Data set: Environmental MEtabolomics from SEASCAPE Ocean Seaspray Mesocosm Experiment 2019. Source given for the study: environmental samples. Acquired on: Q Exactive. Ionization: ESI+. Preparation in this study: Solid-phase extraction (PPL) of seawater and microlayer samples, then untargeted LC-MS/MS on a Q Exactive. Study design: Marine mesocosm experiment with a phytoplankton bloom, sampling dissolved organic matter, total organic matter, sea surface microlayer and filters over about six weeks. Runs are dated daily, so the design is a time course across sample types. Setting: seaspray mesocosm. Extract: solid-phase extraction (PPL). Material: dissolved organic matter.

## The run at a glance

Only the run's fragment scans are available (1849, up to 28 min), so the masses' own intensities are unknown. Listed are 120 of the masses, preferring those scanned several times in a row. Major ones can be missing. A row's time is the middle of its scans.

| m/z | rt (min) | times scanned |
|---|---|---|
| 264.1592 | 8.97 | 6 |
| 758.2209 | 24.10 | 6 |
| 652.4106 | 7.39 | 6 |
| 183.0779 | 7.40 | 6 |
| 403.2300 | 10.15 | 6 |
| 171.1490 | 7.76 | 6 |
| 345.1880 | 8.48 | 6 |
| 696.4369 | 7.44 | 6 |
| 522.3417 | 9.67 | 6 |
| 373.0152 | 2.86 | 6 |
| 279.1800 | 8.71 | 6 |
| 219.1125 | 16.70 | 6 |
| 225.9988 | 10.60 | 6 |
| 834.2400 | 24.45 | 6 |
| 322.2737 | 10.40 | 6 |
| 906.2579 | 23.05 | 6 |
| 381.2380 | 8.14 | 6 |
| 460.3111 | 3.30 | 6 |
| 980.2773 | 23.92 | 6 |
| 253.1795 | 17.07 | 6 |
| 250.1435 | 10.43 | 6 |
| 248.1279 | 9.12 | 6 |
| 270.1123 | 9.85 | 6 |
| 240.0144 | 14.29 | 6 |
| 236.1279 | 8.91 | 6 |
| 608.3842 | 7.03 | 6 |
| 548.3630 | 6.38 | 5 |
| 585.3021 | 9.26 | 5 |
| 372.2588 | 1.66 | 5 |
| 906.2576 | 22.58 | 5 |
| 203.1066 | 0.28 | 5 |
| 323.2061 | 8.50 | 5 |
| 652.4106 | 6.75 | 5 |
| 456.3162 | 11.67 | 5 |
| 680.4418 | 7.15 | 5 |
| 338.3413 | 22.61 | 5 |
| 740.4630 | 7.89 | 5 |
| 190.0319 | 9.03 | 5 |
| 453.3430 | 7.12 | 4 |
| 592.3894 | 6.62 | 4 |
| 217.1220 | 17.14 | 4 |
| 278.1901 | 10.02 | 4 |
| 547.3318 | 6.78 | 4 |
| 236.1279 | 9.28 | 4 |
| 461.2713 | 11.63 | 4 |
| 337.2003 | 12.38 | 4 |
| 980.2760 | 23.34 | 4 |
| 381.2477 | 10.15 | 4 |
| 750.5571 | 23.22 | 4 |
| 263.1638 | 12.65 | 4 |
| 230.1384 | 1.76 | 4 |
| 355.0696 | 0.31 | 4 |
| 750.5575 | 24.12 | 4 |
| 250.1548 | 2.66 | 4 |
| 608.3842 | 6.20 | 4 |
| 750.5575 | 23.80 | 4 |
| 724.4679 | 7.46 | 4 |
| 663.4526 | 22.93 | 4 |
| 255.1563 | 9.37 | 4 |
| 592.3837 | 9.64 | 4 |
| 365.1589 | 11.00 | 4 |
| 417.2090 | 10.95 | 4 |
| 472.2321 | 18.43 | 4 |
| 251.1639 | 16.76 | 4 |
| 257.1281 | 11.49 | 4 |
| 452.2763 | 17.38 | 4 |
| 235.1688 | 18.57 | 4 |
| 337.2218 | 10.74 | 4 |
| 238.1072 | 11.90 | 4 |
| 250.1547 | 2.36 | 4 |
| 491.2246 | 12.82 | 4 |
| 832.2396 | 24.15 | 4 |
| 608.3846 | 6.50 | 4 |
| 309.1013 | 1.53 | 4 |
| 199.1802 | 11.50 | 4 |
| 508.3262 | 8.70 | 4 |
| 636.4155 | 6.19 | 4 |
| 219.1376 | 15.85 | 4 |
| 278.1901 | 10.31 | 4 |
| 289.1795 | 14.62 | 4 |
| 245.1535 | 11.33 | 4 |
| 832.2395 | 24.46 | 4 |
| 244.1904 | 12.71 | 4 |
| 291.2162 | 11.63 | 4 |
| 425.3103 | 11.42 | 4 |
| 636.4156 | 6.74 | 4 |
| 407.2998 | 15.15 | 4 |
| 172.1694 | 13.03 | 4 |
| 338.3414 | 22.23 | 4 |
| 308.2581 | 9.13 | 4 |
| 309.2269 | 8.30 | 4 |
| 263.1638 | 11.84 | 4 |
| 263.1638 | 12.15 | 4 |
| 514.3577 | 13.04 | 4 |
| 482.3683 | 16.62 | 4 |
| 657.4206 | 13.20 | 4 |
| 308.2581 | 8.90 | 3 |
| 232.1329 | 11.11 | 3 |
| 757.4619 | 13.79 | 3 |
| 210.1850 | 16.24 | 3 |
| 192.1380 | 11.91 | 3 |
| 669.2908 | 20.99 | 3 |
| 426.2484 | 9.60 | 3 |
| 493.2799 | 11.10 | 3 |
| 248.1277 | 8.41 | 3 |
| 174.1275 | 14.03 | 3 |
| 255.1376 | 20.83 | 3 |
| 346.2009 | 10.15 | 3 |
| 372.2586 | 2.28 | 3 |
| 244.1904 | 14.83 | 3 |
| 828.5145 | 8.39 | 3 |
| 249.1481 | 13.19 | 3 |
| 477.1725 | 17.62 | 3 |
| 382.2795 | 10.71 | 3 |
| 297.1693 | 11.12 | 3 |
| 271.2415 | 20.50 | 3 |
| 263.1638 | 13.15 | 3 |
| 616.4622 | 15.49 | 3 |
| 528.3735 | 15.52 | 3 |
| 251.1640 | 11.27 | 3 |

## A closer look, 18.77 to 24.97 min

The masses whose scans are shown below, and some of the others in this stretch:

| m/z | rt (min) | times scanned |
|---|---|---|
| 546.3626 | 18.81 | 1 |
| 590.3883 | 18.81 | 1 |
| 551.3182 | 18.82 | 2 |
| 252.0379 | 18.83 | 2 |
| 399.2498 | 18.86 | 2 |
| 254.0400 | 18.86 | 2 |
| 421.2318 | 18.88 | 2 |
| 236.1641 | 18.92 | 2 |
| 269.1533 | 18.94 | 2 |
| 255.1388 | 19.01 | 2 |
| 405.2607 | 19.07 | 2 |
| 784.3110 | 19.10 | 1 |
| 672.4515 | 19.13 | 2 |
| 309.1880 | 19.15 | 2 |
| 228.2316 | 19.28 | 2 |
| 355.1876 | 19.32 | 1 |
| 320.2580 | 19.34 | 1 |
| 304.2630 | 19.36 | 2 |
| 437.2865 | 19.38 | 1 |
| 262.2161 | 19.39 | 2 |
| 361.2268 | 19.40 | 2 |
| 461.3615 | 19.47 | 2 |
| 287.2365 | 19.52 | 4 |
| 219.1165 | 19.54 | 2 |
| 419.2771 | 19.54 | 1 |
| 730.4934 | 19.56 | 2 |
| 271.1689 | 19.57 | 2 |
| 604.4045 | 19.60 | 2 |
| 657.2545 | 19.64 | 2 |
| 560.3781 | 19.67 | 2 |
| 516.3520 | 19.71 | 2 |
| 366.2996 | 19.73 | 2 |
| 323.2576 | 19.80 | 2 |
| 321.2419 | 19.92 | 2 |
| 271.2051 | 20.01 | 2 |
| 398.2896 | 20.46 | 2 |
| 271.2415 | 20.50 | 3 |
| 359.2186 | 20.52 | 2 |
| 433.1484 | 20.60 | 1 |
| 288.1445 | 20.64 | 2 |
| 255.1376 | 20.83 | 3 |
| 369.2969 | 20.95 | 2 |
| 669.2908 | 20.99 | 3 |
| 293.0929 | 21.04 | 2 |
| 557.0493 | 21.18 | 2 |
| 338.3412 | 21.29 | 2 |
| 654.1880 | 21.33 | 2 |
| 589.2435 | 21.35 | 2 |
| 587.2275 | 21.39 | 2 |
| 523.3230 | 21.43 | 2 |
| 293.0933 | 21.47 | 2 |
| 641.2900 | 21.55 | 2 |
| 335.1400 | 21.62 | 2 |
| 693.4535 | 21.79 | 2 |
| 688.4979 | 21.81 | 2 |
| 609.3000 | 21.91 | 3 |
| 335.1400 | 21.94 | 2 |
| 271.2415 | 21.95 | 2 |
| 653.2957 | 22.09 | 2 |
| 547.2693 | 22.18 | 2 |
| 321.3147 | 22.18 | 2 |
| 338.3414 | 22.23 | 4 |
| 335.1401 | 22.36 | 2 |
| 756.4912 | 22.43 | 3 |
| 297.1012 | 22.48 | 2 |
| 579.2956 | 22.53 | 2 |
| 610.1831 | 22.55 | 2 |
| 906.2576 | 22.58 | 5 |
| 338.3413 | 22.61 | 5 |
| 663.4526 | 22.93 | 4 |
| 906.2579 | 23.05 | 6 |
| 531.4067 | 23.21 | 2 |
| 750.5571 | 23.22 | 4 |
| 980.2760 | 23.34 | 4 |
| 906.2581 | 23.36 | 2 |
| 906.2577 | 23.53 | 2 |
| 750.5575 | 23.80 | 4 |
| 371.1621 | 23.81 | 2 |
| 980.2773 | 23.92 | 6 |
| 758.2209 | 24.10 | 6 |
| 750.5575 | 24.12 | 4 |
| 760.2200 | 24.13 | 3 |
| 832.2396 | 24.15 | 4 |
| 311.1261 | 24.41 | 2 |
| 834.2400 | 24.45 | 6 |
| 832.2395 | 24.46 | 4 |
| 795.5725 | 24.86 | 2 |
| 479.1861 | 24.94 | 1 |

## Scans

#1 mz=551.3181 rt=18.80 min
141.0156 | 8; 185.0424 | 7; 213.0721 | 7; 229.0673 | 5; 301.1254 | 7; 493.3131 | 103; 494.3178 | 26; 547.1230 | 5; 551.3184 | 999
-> C28H48NaO9+; most likely C28H48O9 as [M+Na]+. No structure assigned. Confidence 0.95.
Ranked candidates for C28H48O9 [M+Na]+: 0.26 CCCCCCCCc1ccc(OCCOCCOCCOCCOCCOCCOCC(=O)O)cc1; 0.14 CC(C)(C)CC(C)(C)c1ccc(OCCOCCOCCOCCOCCOCCOCC(=O)O)cc1 (in silico); 0.60 not listed
Peaks: m/z 141.0156 C4H6NaO4+; m/z 185.0424 C6H10NaO5+; m/z 213.0721 C8H14NaO5+; m/z 229.0673 C8H14NaO6+; m/z 301.1254 C12H22NaO7+; m/z 493.3131 C26H46NaO7+ loss of C2H2O2; m/z 551.3184 C28H48NaO9+ (precursor)

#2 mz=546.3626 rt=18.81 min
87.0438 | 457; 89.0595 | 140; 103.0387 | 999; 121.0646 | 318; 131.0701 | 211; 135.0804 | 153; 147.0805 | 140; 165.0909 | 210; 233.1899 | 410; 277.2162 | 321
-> Appears at about the same time as scan 1, and together they fit one molecule, C28H48O9, as [M+Na]+ there and [M+NH4]+ here. The ion is then C28H52NO9+.
Ranked candidates for C28H48O9 [M+NH4]+: 0.22 CC(C)(C)CC(C)(C)c1ccc(OCCOCCOCCOCCOCCOCCOCC(=O)O)cc1 (in silico); 0.06 CCCCCCCCc1ccc(OCCOCCOCCOCCOCCOCCOCC(=O)O)cc1; 0.72 not listed
Peaks: m/z 87.0438 C4H7O2+; m/z 89.0595 C4H9O2+; m/z 103.0387 C4H7O3+; m/z 121.0646 C8H9O+; m/z 131.0701 C6H11O3+; m/z 135.0804 C9H11O+; m/z 147.0805 C10H11O+; m/z 165.0909 C10H13O2+; m/z 233.1899 C16H25O+; m/z 277.2162 C18H29O2+

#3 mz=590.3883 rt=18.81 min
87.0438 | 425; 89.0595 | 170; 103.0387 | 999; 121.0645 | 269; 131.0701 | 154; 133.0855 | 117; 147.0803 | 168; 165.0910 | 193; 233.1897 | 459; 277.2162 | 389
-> C30H56NO10+; most likely C30H52O10 as [M+NH4]+. No structure assigned. Confidence 0.98.
Ranked candidates for C30H52O10 [M+NH4]+: 0.18 CC(C)(C)CC(C)(C)c1ccc(OCCOCCOCCOCCOCCOCCOCCOCC(=O)O)cc1 (in silico); 0.07 CCCCCCCCc1ccc(OCCOCCOCCOCCOCCOCCOCCOCC(=O)O)cc1; 0.75 not listed
Peaks: m/z 87.0438 C4H7O2+; m/z 89.0595 C4H9O2+; m/z 103.0387 C4H7O3+; m/z 121.0645 C8H9O+; m/z 131.0701 C6H11O3+; m/z 133.0855 C6H13O3+; m/z 147.0803 C10H11O+; m/z 165.0910 C10H13O2+; m/z 233.1897 C16H25O+; m/z 277.2162 C18H29O2+

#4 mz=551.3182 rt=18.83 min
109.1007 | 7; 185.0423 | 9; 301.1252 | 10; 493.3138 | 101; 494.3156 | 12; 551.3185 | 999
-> C28H48NaO9+; most likely C28H48O9 as [M+Na]+. No structure assigned. Confidence 0.95.
Ranked candidates for C28H48O9 [M+Na]+: 0.26 CCCCCCCCc1ccc(OCCOCCOCCOCCOCCOCCOCC(=O)O)cc1; 0.14 CC(C)(C)CC(C)(C)c1ccc(OCCOCCOCCOCCOCCOCCOCC(=O)O)cc1 (in silico); 0.60 not listed
Peaks: m/z 109.1007 C8H13+; m/z 185.0423 C6H10NaO5+; m/z 301.1252 C12H22NaO7+; m/z 551.3185 C28H48NaO9+ (precursor)

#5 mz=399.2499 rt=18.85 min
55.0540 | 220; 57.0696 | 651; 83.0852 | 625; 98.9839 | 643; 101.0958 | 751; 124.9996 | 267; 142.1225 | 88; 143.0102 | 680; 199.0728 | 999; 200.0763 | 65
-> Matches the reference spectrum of Tri(butoxyethyl)phosphate. Formula C18H39O7P, ion [M+H]+, structure CCCCOCCOP(=O)(OCCOCCCC)OCCOCCCC.
Peaks: m/z 55.0540 C4H7+; m/z 57.0696 C4H9+; m/z 83.0852 C6H11+; m/z 98.9839 H4O4P+; m/z 101.0958 C6H13O+; m/z 124.9996 C2H6O4P+; m/z 143.0102 C2H8O5P+; m/z 199.0728 C6H16O5P+

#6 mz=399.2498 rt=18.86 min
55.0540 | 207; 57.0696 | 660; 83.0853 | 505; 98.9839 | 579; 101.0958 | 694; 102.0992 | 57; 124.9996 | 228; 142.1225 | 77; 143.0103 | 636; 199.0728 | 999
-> [M+H]+ of Tri(butoxyethyl)phosphate (C18H39O7P); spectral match. C(COCCCC)OP(=O)(OCCOCCCC)OCCOCCCC.
Peaks: m/z 55.0540 C4H7+; m/z 57.0696 C4H9+; m/z 83.0853 C6H11+; m/z 98.9839 H4O4P+; m/z 101.0958 C6H13O+; m/z 124.9996 C2H6O4P+; m/z 143.0103 C2H8O5P+; m/z 199.0728 C6H16O5P+

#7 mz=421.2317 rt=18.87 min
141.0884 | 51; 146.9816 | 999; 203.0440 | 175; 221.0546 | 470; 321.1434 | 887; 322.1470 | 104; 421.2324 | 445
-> Appears at about the same time as scan 5, and the two masses fit one molecule, C18H39O7P, as [M+H]+ there and [M+Na]+ here. The ion is then C18H39NaO7P+.
Ranked candidates for C18H39O7P [M+Na]+: 0.17 Tri(butoxyethyl)phosphate, CCCCOCCOP(=O)(OCCOCCCC)OCCOCCCC; 0.83 not listed
Peaks: m/z 141.0884 C6H14NaO2+; m/z 146.9816 C2H5NaO4P+; m/z 203.0440 C6H13NaO4P+; m/z 221.0546 C6H15NaO5P+; m/z 321.1434 C12H27NaO6P+ loss of C6H12O; m/z 421.2324 C18H39NaO7P+ (precursor)

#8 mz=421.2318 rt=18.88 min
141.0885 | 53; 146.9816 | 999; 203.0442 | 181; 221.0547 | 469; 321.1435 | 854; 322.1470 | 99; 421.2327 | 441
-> Appears at about the same time as scan 5, and together they fit one molecule, C18H39O7P, as [M+H]+ there and [M+Na]+ here. So this ion is probably C18H39NaO7P+.
Ranked candidates for C18H39O7P [M+Na]+: 0.17 Tri(butoxyethyl)phosphate, CCCCOCCOP(=O)(OCCOCCCC)OCCOCCCC; 0.83 not listed
Peaks: m/z 141.0885 C6H14NaO2+; m/z 146.9816 C2H5NaO4P+; m/z 203.0442 C6H13NaO4P+; m/z 221.0547 C6H15NaO5P+; m/z 321.1435 C12H27NaO6P+ loss of C6H12O; m/z 421.2327 C18H39NaO7P+ (precursor)

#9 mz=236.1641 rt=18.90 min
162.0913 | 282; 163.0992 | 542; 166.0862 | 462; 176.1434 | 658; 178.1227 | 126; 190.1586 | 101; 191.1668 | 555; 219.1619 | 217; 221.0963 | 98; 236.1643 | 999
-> C14H22NO2+; most likely C14H21NO2 as [M+H]+. No structure assigned. Confidence 0.94.
Peaks: m/z 162.0913 C10H12NO+ loss of C4H10O; m/z 163.0992 C10H13NO+•; m/z 166.0862 C9H12NO2+ loss of C5H10; m/z 176.1434 C12H18N+ loss of C2H4O2; m/z 178.1227 C11H16NO+ loss of C3H6O; m/z 190.1586 C13H20N+ loss of CH2O2; m/z 191.1668 C13H21N+•; m/z 219.1619 C14H21NO+•; m/z 236.1643 C14H22NO2+ (precursor)

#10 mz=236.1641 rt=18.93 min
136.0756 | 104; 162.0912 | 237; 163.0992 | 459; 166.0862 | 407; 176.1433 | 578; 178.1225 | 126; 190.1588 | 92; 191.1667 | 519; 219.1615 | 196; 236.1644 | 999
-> C14H22NO2+; most likely C14H21NO2 as [M+H]+. No structure assigned. Confidence 0.94.
Peaks: m/z 136.0756 C8H10NO+ loss of C6H12O; m/z 162.0912 C10H12NO+ loss of C4H10O; m/z 163.0992 C10H13NO+•; m/z 166.0862 C9H12NO2+ loss of C5H10; m/z 176.1433 C12H18N+ loss of C2H4O2; m/z 178.1225 C11H16NO+ loss of C3H6O; m/z 190.1588 C13H20N+ loss of CH2O2; m/z 191.1667 C13H21N+•; m/z 219.1615 C14H21NO+•; m/z 236.1644 C14H22NO2+ (precursor)

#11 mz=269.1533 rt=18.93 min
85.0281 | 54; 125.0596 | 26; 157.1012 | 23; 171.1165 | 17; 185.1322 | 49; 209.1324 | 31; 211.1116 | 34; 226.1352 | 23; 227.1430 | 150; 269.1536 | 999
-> Ion formula C18H21O2+; adduct and structure open. Confidence 0.99.
Peaks: m/z 85.0281 C4H5O2+ loss of C14H16; m/z 125.0596 C7H9O2+ loss of C11H12; m/z 157.1012 C12H13+ loss of C6H8O2; m/z 171.1165 C13H15+ loss of C5H6O2; m/z 185.1322 C14H17+ loss of C4H4O2; m/z 209.1324 C16H17+ loss of C2H4O2; m/z 211.1116 C15H15O+ loss of C3H6O; m/z 226.1352 C16H18O+•; m/z 227.1430 C16H19O+ loss of C2H2O; m/z 269.1536 C18H21O2+ (precursor)

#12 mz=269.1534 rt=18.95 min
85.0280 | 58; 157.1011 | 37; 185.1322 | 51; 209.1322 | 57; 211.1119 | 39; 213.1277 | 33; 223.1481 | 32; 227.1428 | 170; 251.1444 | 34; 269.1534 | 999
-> Ion formula C18H21O2+; adduct and structure open. Confidence 0.97.
Peaks: m/z 85.0280 C4H5O2+ loss of C14H16; m/z 157.1011 C12H13+ loss of C6H8O2; m/z 185.1322 C14H17+ loss of C4H4O2; m/z 209.1322 C16H17+ loss of C2H4O2; m/z 211.1119 C15H15O+ loss of C3H6O; m/z 213.1277 C15H17O+ loss of C3H4O; m/z 223.1481 C17H19+ loss of CH2O2; m/z 227.1428 C16H19O+ loss of C2H2O; m/z 269.1534 C18H21O2+ (precursor)

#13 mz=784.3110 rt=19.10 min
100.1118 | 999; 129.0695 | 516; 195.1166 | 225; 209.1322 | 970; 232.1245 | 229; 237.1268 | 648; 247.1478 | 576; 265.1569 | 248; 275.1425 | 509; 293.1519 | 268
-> Small ions: 129.0695 C10H9+, 100.1118 C6H14N+.

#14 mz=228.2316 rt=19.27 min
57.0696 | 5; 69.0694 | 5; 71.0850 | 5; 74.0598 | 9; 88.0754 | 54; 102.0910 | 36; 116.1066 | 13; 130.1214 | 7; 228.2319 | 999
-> Tetradecanamide, CCCCCCCCCCCCCC(N)=O or a close isomer (C14H29NO, [M+H]+). Confidence 0.92.
Peaks: m/z 57.0696 C4H9+ loss of C10H21NO; m/z 69.0694 C5H9+ loss of C9H21NO; m/z 71.0850 C5H11+ loss of C9H19NO; m/z 74.0598 C3H8NO+ loss of C11H22; m/z 88.0754 C4H10NO+ loss of C10H20; m/z 102.0910 C5H12NO+ loss of C9H18; m/z 116.1066 C6H14NO+ loss of C8H16; m/z 130.1214 C7H16NO+ loss of C7H14; m/z 228.2319 C14H30NO+ (precursor)

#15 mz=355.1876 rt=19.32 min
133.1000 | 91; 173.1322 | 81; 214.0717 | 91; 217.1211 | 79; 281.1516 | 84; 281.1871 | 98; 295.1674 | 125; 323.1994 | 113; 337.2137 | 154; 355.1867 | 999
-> Ion formula probably C20H28NaO4+. A better scan would help confirm this.

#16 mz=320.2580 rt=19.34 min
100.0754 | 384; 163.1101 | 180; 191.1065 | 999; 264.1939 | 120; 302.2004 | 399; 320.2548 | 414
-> C20H34NO2+; most likely C20H33NO2 as [M+H]+. No structure assigned. Confidence 0.89.
Peaks: m/z 100.0754 C5H10NO+; m/z 191.1065 C12H15O2+ loss of C8H19N; m/z 320.2548 C20H34NO2+ (precursor)

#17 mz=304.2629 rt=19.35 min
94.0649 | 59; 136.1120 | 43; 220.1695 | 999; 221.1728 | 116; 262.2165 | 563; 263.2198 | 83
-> C20H34NO+; most likely C20H33NO as [M+H]+. No structure assigned. Confidence 0.99.
Ranked candidates for C20H33NO [M+H]+: 0.16 CCCCCCCC(=O)Nc1c(C(C)C)cccc1C(C)C (in silico); 0.84 not listed
Peaks: m/z 94.0649 C6H8N+; m/z 136.1120 C9H14N+ loss of C11H20O; m/z 220.1695 C14H22NO+ loss of C6H12; m/z 262.2165 C17H28NO+ loss of C3H6

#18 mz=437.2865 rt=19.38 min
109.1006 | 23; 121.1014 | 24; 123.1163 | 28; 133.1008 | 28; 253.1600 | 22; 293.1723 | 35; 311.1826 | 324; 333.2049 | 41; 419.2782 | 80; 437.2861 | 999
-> C23H42NaO6+; most likely C23H42O6 as [M+Na]+. No structure assigned. Confidence 0.90.
Ranked candidates for C23H42O6 [M+Na]+: 0.09 CC(C)CC1OC(=O)C(C)C(O)C(C)C(O)C(C)CC(C)C(=O)C(C)C(O)C1C; 0.05 CCC1OC(=O)C(C)C(C)C(C)C(C)C(C)(O)CC(C)C(=O)C(C)C(O)C1(C)O; 0.03 CCC(C)C1OC(=O)C(C)C(O)C(C)C(O)C(C)CC(C)C(=O)C(C)C(O)C1C; 0.83 not listed
Peaks: m/z 109.1006 C8H13+; m/z 121.1014 C9H13+; m/z 123.1163 C9H15+; m/z 133.1008 C10H13+; m/z 293.1723 C15H26NaO4+ loss of C8H16O2; m/z 311.1826 C15H28NaO5+ loss of C8H14O; m/z 437.2861 C23H42NaO6+ (precursor)

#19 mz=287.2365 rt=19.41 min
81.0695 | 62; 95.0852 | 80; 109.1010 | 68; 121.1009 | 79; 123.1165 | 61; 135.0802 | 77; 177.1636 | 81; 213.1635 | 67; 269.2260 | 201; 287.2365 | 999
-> Ion formula C20H31O+; adduct and structure open. Confidence 1.00.
Peaks: m/z 81.0695 C6H9+; m/z 95.0852 C7H11+ loss of C13H20O; m/z 109.1010 C8H13+ loss of C12H18O; m/z 121.1009 C9H13+ loss of C11H18O; m/z 123.1165 C9H15+ loss of C11H16O; m/z 135.0802 C9H11O+ loss of C11H20; m/z 177.1636 C13H21+ loss of C7H10O; m/z 213.1635 C16H21+ loss of C4H10O; m/z 269.2260 C20H29+ loss of H2O; m/z 287.2365 C20H31O+ (precursor)

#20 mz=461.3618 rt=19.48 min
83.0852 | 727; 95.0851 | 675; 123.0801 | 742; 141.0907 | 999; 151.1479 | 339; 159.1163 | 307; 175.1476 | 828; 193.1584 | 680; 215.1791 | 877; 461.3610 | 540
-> Ion formula C29H49O4+; adduct and structure open. Confidence 0.99.
Peaks: m/z 83.0852 C6H11+; m/z 95.0851 C7H11+; m/z 123.0801 C8H11O+; m/z 141.0907 C8H13O2+; m/z 151.1479 C11H19+; m/z 159.1163 C12H15+; m/z 175.1476 C13H19+; m/z 193.1584 C13H21O+; m/z 215.1791 C16H23+; m/z 461.3610 C29H49O4+ (precursor)

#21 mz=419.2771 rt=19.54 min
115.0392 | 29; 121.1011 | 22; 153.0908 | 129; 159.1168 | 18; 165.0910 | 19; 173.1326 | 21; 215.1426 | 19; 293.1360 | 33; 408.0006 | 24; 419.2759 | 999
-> Ion formula probably C23H40NaO5+. Another ion of the same compound would help confirm this. Confidence 0.67.
Peaks: m/z 115.0392 C5H7O3+; m/z 121.1011 C9H13+; m/z 153.0908 C9H13O2+; m/z 159.1168 C12H15+; m/z 165.0910 C10H13O2+; m/z 173.1326 C13H17+; m/z 215.1426 C15H19O+; m/z 293.1360 C14H22NaO5+ loss of C9H18; m/z 419.2759 C23H40NaO5+ (precursor)

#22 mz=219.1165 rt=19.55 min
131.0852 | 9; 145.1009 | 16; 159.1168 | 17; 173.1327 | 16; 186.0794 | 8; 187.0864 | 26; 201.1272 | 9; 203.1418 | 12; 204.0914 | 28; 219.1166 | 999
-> Ion formula probably C17H15+. The call may need more than this one scan.

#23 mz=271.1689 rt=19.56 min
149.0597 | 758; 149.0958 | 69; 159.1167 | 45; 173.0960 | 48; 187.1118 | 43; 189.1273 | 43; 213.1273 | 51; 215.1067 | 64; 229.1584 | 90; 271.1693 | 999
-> Ion formula C18H23O2+; adduct and structure open. Confidence 0.98.
Peaks: m/z 149.0597 C9H9O2+ loss of C9H14; m/z 149.0958 C10H13O+ loss of C8H10O; m/z 159.1167 C12H15+ loss of C6H8O2; m/z 173.0960 C12H13O+ loss of C6H10O; m/z 187.1118 C13H15O+ loss of C5H8O; m/z 189.1273 C13H17O+ loss of C5H6O; m/z 213.1273 C15H17O+ loss of C3H6O; m/z 215.1067 C14H15O2+ loss of C4H8; m/z 229.1584 C16H21O+ loss of C2H2O; m/z 271.1693 C18H23O2+ (precursor)

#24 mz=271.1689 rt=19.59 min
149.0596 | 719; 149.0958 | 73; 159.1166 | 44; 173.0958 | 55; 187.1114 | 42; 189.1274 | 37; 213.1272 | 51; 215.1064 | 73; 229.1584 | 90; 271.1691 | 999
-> Ion formula C18H23O2+; adduct and structure open. Confidence 0.98.
Peaks: m/z 149.0596 C9H9O2+ loss of C9H14; m/z 149.0958 C10H13O+ loss of C8H10O; m/z 159.1166 C12H15+ loss of C6H8O2; m/z 173.0958 C12H13O+ loss of C6H10O; m/z 187.1114 C13H15O+ loss of C5H8O; m/z 189.1274 C13H17O+ loss of C5H6O; m/z 213.1272 C15H17O+ loss of C3H6O; m/z 215.1064 C14H15O2+ loss of C4H8; m/z 229.1584 C16H21O+ loss of C2H2O; m/z 271.1691 C18H23O2+ (precursor)

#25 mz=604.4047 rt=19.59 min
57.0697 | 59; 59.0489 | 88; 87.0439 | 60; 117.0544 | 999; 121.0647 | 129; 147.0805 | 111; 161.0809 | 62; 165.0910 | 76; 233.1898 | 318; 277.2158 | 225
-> C31H58NO10+; most likely C31H54O10 as [M+NH4]+. No structure assigned. Confidence 1.00.
Ranked candidates for C31H54O10 [M+NH4]+: 0.17 COC(=O)COCCOCCOCCOCCOCCOCCOCCOc1ccc(C(C)(C)CC(C)(C)C)cc1 (in silico); 0.10 CCCCCCCCc1ccc(OCCOCCOCCOCCOCCOCCOCCOCC(=O)OC)cc1; 0.73 not listed
Peaks: m/z 57.0697 C4H9+; m/z 59.0489 C3H7O+; m/z 87.0439 C4H7O2+; m/z 117.0544 C5H9O3+; m/z 121.0647 C8H9O+; m/z 147.0805 C10H11O+; m/z 161.0809 C7H13O4+; m/z 165.0910 C10H13O2+; m/z 233.1898 C16H25O+; m/z 277.2158 C18H29O2+

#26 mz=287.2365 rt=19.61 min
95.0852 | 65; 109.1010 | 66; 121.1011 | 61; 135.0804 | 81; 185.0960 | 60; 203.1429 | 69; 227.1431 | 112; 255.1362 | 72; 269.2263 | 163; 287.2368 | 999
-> Ion formula C20H31O+; adduct and structure open. Confidence 1.00.
Peaks: m/z 95.0852 C7H11+ loss of C13H20O; m/z 109.1010 C8H13+ loss of C12H18O; m/z 121.1011 C9H13+ loss of C11H18O; m/z 135.0804 C9H11O+ loss of C11H20; m/z 203.1429 C14H19O+ loss of C6H12; m/z 269.2263 C20H29+ loss of H2O; m/z 287.2368 C20H31O+ (precursor)

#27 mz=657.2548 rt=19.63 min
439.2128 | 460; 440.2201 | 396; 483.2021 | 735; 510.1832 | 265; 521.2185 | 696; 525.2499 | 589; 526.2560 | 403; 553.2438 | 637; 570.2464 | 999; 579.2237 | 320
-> C35H37N4O9+; most likely C35H36N4O9 as [M+H]+. No structure assigned. Confidence 0.96. Class: Tetrapyrroles and derivatives.
Peaks: m/z 439.2128 C27H27N4O2+; m/z 483.2021 C28H27N4O4+ loss of C7H10O5; m/z 526.2560 C31H34N4O4+•; m/z 579.2237 C33H31N4O6+ loss of C2H6O3

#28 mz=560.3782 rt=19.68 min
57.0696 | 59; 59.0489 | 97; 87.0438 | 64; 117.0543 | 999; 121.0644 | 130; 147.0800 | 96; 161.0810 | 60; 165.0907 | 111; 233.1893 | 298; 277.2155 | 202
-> C29H54NO9+; most likely C29H50O9 as [M+NH4]+. No structure assigned. Confidence 0.98.
Ranked candidates for C29H50O9 [M+NH4]+: 0.22 COC(=O)COCCOCCOCCOCCOCCOCCOc1ccc(C(C)(C)CC(C)(C)C)cc1 (in silico); 0.04 CCCCCCCCc1ccc(OCCOCCOCCOCCOCCOCCOCC(=O)OC)cc1; 0.74 not listed
Peaks: m/z 57.0696 C4H9+; m/z 59.0489 C3H7O+; m/z 87.0438 C4H7O2+; m/z 117.0543 C5H9O3+; m/z 121.0644 C8H9O+; m/z 147.0800 C10H11O+; m/z 161.0810 C7H13O4+; m/z 165.0907 C10H13O2+; m/z 233.1893 C16H25O+; m/z 277.2155 C18H29O2+

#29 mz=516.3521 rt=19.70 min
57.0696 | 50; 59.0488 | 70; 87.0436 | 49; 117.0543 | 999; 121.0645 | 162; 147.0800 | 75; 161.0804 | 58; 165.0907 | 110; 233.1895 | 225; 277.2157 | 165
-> C27H50NO8+; most likely C27H46O8 as [M+NH4]+. No structure assigned. Confidence 0.98.
Ranked candidates for C27H46O8 [M+NH4]+: 0.23 COC(=O)COCCOCCOCCOCCOCCOc1ccc(C(C)(C)CC(C)(C)C)cc1 (in silico); 0.77 not listed
Peaks: m/z 57.0696 C4H9+; m/z 59.0488 C3H7O+; m/z 87.0436 C4H7O2+; m/z 117.0543 C5H9O3+; m/z 121.0645 C8H9O+; m/z 147.0800 C10H11O+; m/z 161.0804 C7H13O4+; m/z 165.0907 C10H13O2+; m/z 233.1895 C16H25O+; m/z 277.2157 C18H29O2+

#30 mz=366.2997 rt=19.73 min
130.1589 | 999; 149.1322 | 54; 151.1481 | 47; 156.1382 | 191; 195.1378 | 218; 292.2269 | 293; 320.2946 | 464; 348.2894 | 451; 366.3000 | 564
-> C22H40NO3+; most likely C22H39NO3 as [M+H]+. No structure assigned. Confidence 0.91.
Peaks: m/z 130.1589 C8H20N+; m/z 149.1322 C11H17+; m/z 151.1481 C11H19+; m/z 156.1382 C9H18NO+; m/z 195.1378 C12H19O2+ loss of C10H21NO; m/z 292.2269 C18H30NO2+ loss of C4H10O; m/z 320.2946 C21H38NO+ loss of CH2O2; m/z 348.2894 C22H38NO2+ loss of H2O; m/z 366.3000 C22H40NO3+ (precursor)

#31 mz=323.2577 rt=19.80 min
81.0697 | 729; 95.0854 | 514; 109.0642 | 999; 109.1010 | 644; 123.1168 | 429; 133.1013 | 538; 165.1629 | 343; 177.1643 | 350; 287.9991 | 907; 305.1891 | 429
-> Ion formula C20H35O3+; adduct and structure open. Confidence 0.99.
Ranked candidates for C20H34O3 [M+H]+: 0.07 austroinulin, C=CC(C)=CCC1C(C)(O)C(O)C(O)C2C(C)(C)CCCC21C; 0.05 CC1=CC(O)CC(C)(O)C=CC(C(C)C)CCC2(C)OC2CC1; 0.04 8,12-epoxy-2,6-cembradiene-4,11-diol, CC(C)C1C=CC(C)(O)CC=CC2(C)CCC(O)C(C)(CC1)O2; 0.84 not listed
Peaks: m/z 81.0697 C6H9+; m/z 95.0854 C7H11+; m/z 109.0642 C7H9O+; m/z 109.1010 C8H13+; m/z 123.1168 C9H15+; m/z 133.1013 C10H13+ loss of C10H22O3; m/z 165.1629 C12H21+ loss of C8H14O3; m/z 177.1643 C13H21+ loss of C7H14O3

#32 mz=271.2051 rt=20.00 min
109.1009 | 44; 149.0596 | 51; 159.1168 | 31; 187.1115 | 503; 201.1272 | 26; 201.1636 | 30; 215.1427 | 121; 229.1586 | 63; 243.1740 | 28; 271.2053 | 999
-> Ion formula C19H27O+; adduct and structure open. Confidence 1.00.
Peaks: m/z 109.1009 C8H13+ loss of C11H14O; m/z 159.1168 C12H15+ loss of C7H12O; m/z 187.1115 C13H15O+ loss of C6H12; m/z 201.1272 C14H17O+ loss of C5H10; m/z 201.1636 C15H21+ loss of C4H6O; m/z 215.1427 C15H19O+ loss of C4H8; m/z 229.1586 C16H21O+ loss of C3H6; m/z 243.1740 C17H23O+ loss of C2H4; m/z 271.2053 C19H27O+ (precursor)

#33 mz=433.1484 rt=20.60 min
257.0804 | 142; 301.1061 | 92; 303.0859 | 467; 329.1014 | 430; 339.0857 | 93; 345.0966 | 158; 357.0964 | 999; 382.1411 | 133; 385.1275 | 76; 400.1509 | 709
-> C22H25O9+; most likely C22H24O9 as [M+H]+. No structure assigned. Confidence 0.84.
Peaks: m/z 257.0804 C15H13O4+ loss of C7H12O5; m/z 301.1061 C17H17O5+ loss of C5H8O4; m/z 303.0859 C16H15O6+ loss of C6H10O3; m/z 329.1014 C18H17O6+ loss of C4H8O3; m/z 339.0857 C19H15O6+; m/z 345.0966 C18H17O7+ loss of C4H8O2; m/z 357.0964 C19H17O7+ loss of C3H8O2; m/z 385.1275 C21H21O7+ loss of CH4O2

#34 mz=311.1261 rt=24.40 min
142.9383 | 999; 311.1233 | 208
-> Ion formula probably C14H28ClOS2+. A better scan would help confirm this. Confidence 0.73.
Peaks: m/z 142.9383 C2H4ClOS2+ loss of C12H24; m/z 311.1233 C14H28ClOS2+ (precursor)

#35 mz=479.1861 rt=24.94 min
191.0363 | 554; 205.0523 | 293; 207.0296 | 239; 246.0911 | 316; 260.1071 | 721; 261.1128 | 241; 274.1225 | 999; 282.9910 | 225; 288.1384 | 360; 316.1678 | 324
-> Formula candidates: C32H23N4O+ 0.17.

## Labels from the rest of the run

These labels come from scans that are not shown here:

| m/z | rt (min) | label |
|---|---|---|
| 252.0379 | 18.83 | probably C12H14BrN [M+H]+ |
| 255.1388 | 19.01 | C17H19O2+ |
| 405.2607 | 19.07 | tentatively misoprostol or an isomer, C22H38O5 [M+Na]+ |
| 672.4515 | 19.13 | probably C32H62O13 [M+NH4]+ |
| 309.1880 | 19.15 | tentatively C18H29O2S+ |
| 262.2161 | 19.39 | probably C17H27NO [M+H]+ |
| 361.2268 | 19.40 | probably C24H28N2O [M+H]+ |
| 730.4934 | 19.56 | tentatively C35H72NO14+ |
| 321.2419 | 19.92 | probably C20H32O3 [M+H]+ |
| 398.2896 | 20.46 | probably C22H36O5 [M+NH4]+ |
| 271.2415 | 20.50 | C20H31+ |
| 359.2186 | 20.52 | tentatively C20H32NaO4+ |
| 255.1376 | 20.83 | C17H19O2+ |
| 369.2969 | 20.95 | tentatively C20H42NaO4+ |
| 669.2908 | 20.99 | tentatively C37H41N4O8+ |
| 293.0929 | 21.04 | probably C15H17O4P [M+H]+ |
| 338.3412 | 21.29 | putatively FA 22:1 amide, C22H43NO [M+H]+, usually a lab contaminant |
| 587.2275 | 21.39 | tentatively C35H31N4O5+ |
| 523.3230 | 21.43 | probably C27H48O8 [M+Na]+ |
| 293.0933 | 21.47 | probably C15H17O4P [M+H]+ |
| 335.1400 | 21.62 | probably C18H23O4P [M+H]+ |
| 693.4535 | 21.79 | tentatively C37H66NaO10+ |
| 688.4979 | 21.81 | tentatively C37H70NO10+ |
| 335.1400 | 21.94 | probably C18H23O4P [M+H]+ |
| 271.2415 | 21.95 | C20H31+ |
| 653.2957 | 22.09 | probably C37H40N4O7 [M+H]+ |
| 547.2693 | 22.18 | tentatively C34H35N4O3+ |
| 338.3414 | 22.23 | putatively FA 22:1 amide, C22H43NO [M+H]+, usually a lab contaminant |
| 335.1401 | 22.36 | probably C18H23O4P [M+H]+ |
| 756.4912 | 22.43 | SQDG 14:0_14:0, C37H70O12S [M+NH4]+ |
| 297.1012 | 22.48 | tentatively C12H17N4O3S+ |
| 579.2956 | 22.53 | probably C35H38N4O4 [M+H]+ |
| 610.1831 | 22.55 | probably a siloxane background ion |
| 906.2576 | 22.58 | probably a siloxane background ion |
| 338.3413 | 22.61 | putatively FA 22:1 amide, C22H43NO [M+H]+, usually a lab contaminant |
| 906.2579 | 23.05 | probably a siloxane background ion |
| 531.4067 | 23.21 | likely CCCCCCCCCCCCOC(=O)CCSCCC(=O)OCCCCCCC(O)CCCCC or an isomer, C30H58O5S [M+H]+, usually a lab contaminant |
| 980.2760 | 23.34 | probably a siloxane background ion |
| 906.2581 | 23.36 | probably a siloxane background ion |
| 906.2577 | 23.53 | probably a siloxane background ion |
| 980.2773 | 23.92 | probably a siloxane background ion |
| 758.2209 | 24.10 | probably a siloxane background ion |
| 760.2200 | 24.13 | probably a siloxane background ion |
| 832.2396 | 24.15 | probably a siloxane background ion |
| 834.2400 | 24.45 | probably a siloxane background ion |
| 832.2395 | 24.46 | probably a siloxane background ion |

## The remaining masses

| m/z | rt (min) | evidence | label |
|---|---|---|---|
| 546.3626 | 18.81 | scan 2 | probably C28H48O9 [M+NH4]+ |
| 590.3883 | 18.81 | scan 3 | probably C30H52O10 [M+NH4]+ |
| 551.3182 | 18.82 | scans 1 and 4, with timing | probably [M+Na]+ of the molecule that gives 546.3626 (C28H48O9) |
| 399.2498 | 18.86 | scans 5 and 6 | putatively Tri(butoxyethyl)phosphate, C18H39O7P [M+H]+, usually a lab contaminant |
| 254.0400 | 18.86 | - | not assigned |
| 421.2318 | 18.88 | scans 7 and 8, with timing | probably [M+Na]+ of the molecule that gives 399.2498 (putatively Tri(butoxyethyl)phosphate), usually a lab contaminant |
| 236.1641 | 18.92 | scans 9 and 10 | probably C14H21NO2 [M+H]+ |
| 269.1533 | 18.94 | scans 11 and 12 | C18H21O2+ |
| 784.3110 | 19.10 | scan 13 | not assigned |
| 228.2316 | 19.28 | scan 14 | Tetradecanamide or an isomer, C14H29NO [M+H]+, usually a lab contaminant |
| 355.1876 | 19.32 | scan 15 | tentatively C20H28NaO4+ |
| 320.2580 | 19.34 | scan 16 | probably C20H33NO2 [M+H]+ |
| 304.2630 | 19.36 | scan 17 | probably C20H33NO [M+H]+ |
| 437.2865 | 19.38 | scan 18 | probably C23H42O6 [M+Na]+ |
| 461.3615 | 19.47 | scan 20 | C29H49O4+ |
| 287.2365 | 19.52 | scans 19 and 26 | C20H31O+ |
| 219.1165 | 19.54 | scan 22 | tentatively C17H15+ |
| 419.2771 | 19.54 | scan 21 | tentatively C23H40NaO5+ |
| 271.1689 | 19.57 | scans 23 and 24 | C18H23O2+ |
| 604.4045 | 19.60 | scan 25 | probably C31H54O10 [M+NH4]+ |
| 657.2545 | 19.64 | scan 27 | probably C35H36N4O9 [M+H]+ |
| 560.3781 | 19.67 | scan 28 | probably C29H50O9 [M+NH4]+ |
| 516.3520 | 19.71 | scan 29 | probably C27H46O8 [M+NH4]+ |
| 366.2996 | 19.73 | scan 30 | probably C22H39NO3 [M+H]+ |
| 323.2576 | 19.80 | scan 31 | C20H35O3+ |
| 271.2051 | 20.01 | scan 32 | C19H27O+ |
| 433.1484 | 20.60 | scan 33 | probably C22H24O9 [M+H]+ |
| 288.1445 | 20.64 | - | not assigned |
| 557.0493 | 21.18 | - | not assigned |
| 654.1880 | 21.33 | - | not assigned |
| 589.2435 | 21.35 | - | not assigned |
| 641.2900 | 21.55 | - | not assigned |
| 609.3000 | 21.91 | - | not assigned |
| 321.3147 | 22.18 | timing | probably [M+H-NH3]+ of the molecule that gives 338.3414 (putatively FA 22:1 amide), usually a lab contaminant |
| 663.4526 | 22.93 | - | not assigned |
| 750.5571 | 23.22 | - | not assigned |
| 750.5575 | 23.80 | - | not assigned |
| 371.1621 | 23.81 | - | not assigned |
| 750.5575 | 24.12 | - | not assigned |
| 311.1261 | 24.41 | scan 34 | tentatively C14H28ClOS2+ |
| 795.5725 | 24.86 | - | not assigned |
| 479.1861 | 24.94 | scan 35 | not assigned |

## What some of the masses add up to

- At 18.81 min, 2 masses probably come from one molecule, C28H48O9: 546.3626 [M+NH4]+ and 551.3182 [M+Na]+.
- At 18.86 min, 2 masses probably come from one molecule, putatively Tri(butoxyethyl)phosphate (C18H39O7P), usually a lab contaminant: 399.2498 [M+H]+ and 421.2318 [M+Na]+.
- At 22.23 min, 2 masses probably come from one molecule, putatively FA 22:1 amide (C22H43NO), usually a lab contaminant: 338.3414 [M+H]+ and 321.3147 [M+H-NH3]+.